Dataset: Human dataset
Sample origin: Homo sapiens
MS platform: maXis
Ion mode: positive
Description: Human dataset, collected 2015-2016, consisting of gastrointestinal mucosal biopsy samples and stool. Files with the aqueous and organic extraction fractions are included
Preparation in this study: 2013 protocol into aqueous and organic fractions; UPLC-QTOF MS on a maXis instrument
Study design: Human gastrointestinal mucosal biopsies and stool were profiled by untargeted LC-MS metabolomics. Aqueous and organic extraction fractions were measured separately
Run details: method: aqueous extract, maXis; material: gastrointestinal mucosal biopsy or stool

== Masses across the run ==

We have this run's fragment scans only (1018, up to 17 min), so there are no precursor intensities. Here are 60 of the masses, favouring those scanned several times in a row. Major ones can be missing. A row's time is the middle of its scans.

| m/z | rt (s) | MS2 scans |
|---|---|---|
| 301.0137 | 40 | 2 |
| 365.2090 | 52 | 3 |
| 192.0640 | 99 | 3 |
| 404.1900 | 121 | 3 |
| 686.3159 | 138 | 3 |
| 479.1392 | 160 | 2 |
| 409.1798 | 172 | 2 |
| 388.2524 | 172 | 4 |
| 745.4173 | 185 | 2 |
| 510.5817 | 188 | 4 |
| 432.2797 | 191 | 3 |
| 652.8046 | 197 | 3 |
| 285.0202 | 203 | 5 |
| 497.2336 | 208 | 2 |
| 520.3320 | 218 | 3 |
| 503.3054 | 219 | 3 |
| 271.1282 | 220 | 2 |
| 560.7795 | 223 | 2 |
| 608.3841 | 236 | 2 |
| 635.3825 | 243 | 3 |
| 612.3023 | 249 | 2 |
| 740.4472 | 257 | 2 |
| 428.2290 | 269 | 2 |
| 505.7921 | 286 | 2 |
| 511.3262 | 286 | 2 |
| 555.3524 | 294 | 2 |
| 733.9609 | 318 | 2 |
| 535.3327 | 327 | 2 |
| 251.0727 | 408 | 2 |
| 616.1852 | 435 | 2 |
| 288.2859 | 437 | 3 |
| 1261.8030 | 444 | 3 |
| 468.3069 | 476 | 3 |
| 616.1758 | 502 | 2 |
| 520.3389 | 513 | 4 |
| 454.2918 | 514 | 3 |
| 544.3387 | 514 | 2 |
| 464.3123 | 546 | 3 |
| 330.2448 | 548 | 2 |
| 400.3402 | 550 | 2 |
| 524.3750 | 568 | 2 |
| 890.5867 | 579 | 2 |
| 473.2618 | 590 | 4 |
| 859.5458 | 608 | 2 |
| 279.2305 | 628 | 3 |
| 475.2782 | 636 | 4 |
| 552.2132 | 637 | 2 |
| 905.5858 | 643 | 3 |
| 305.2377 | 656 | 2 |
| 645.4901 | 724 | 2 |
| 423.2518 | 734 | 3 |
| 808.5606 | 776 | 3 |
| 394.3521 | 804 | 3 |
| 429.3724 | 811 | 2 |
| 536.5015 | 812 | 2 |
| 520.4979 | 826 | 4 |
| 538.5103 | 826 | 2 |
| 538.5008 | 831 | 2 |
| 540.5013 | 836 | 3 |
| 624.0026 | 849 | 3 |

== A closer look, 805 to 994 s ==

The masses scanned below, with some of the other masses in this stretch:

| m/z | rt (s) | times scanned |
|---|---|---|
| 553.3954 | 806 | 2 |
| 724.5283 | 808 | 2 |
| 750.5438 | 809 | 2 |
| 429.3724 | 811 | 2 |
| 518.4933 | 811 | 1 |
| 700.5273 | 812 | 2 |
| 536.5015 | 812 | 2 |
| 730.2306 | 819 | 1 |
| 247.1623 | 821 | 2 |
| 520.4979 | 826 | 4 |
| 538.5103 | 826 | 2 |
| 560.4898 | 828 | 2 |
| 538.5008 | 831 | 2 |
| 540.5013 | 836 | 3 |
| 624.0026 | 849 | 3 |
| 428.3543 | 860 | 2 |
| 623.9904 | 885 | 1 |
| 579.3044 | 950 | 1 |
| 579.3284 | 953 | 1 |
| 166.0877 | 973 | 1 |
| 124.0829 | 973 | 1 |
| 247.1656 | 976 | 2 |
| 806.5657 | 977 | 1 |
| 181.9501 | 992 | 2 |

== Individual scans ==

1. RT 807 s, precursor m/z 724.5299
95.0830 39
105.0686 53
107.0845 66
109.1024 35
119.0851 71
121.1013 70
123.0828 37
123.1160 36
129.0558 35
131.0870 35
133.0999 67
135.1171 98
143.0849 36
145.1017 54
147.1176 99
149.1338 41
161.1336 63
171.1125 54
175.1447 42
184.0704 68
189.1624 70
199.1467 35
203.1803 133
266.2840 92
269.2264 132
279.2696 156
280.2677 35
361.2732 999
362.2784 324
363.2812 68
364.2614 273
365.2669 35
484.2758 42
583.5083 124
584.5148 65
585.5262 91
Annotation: Ion formula C41H75NO7P+; adduct and structure open. (p = 0.93). Class: Glycerophospholipids. A better scan would help confirm this.
Annotated peaks: 105.0686: C8H9+ | 107.0845: C8H11+ | 119.0851: C9H11+ | 121.1013: C9H13+ | 133.0999: C10H13+ | 135.1171: C10H15+ | 145.1017: C11H13+ | 189.1624: C14H21+ | 266.2840: C18H36N+ | 269.2264: C20H29+ | 361.2732: C23H37O3+ | 484.2758: C25H43NO6P+ | 583.5083: C39H67O3+ (loss of C2H8NO4P) | 584.5148: C35H71NO3P+ (loss of C6H4O4)

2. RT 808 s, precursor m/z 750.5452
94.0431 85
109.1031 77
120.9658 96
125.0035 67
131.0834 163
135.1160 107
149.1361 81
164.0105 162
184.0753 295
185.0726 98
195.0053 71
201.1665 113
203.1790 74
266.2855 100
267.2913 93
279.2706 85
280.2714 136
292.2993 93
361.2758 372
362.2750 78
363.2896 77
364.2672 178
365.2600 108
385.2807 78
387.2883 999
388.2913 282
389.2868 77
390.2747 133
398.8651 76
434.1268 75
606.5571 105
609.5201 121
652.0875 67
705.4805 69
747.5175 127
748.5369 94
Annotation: Best ion formula, uncertain: C43H77NO7P+. (p = 0.87). Class: Glycerophospholipids.
Annotated peaks: 131.0834: C10H11+ | 135.1160: C10H15+ | 164.0105: C4H7NO4P+ | 184.0753: C12H10NO+ | 203.1790: C15H23+ | 292.2993: C20H38N+ | 387.2883: C25H39O3+ | 606.5571: C42H72NO+ (loss of CH5O6P) | 609.5201: C41H69O3+ (loss of C2H8NO4P) | 705.4805: C41H70O7P+ (loss of C2H7N)

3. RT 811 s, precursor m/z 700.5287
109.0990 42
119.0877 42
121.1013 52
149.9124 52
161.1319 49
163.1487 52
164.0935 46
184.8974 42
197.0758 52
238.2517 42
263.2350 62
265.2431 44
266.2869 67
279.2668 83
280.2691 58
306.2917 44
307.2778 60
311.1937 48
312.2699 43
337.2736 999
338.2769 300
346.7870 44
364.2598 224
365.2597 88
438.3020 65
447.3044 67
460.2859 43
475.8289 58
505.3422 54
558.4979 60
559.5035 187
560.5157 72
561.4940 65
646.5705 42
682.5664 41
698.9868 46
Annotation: C39H75NO7P+; most likely C39H74NO7P as [M+H]+. No structure assigned. (p = 0.89). Class: Glycerophospholipids.
Annotated peaks: 121.1013: C9H13+ | 161.1319: C12H17+ | 238.2517: C16H32N+ | 263.2350: C18H31O+ | 279.2668: C19H35O+ | 337.2736: C21H37O3+ | 558.4979: C33H69NO3P+ (loss of C6H6O4) | 559.5035: C37H67O3+ (loss of C2H8NO4P) | 560.5157: C33H71NO3P+ (loss of C6H4O4)

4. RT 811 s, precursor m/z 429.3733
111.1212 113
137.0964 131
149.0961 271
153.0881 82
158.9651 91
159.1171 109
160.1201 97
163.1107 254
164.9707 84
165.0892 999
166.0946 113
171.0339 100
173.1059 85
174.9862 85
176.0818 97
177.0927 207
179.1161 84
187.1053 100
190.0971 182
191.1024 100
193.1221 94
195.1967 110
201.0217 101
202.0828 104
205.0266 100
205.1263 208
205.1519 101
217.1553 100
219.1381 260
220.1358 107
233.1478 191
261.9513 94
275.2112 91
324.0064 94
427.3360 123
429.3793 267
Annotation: Best ion formula, uncertain: C29H49O2+. (p = 0.80).
Annotated peaks: 137.0964: C9H13O+ | 149.0961: C10H13O+ | 159.1171: C12H15+ | 163.1107: C11H15O+ | 165.0892: C10H13O2+ | 193.1221: C12H17O2+ | 219.1381: C14H19O2+

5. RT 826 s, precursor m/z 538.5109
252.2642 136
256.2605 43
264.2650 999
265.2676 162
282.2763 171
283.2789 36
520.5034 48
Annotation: Formula candidates: C36H64N3+ 0.13.

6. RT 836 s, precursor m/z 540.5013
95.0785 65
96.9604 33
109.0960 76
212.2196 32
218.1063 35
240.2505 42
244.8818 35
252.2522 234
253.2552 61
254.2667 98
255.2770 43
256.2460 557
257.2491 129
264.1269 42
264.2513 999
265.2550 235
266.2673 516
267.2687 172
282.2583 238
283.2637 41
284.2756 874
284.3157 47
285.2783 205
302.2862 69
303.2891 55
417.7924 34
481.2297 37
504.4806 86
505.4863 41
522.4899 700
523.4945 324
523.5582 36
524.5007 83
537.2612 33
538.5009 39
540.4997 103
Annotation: Ion formula C33H66NO4+; adduct and structure open. A better scan would help confirm this. Much of the strong signal is not assigned to this ion.

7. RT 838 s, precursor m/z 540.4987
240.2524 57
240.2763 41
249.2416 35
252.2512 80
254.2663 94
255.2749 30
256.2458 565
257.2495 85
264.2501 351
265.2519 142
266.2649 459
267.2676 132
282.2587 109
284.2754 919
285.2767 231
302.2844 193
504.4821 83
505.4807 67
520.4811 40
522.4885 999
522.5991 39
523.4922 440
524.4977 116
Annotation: Ion formula C33H66NO4+; adduct and structure open. Much of the strong signal is not assigned to this ion.

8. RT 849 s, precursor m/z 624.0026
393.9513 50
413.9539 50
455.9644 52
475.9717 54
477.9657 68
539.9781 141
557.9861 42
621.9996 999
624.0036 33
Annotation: Likely inorganic or metal-containing ion. (p = 0.80)

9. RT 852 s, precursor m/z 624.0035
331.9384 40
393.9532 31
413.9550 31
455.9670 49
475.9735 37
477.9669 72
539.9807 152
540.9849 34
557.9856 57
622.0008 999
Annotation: Likely inorganic or metal-containing ion. (p = 0.80)

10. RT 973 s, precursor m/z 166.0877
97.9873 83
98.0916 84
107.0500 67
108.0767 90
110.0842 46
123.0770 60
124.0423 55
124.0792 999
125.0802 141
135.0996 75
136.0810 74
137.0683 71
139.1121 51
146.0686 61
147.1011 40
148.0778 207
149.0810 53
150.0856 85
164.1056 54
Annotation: Precursor loses H2O to 148.0778.

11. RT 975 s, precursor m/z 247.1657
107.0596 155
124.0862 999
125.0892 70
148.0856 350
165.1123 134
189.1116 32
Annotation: Best ion formula, uncertain: C12H19N6+. (p = 0.74).
Annotated peaks: 107.0596: C6H7N2+ (loss of C6H12N4) | 124.0862: C6H10N3+ (loss of C6H9N3) | 148.0856: C8H10N3+ (loss of C4H9N3) | 165.1123: C8H13N4+ (loss of C4H6N2)

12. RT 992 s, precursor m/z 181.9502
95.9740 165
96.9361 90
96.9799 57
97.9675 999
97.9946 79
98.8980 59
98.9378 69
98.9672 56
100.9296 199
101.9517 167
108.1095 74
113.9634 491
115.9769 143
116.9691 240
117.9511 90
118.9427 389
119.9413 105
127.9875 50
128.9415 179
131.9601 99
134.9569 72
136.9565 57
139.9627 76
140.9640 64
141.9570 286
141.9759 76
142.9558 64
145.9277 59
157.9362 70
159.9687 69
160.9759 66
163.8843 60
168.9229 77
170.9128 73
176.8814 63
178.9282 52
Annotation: Likely inorganic or metal-containing ion. (p = 0.80)

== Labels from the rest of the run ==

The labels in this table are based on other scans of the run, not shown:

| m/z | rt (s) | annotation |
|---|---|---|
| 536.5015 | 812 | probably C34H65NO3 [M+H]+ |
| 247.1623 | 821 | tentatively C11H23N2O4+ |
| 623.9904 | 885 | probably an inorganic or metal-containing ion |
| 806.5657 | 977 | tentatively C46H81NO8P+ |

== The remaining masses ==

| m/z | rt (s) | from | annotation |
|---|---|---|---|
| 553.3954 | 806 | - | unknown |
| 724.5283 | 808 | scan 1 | probably C41H75NO7P+ |
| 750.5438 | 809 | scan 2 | tentatively C43H77NO7P+ |
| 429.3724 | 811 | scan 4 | tentatively C29H49O2+ |
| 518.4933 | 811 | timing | probably [M+H-H2O]+ of the molecule that gives 536.5015 (C34H65NO3) |
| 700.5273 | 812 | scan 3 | probably C39H74NO7P [M+H]+ |
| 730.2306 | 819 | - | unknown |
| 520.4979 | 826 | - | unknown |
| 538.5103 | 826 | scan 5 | unknown |
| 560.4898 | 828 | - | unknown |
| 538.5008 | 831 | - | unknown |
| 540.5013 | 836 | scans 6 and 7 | probably C33H66NO4+ (the spectrum may be mixed) |
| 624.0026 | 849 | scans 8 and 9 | probably an inorganic or metal-containing ion |
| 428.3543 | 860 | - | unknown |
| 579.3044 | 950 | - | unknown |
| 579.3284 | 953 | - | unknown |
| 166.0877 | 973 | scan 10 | unknown |
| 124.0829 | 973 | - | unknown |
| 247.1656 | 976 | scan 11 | tentatively C12H19N6+ |
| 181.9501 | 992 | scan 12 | probably an inorganic or metal-containing ion |

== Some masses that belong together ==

- At 812 s, 2 masses probably come from one molecule, C34H65NO3: 536.5015 [M+H]+ and 518.4933 [M+H-H2O]+.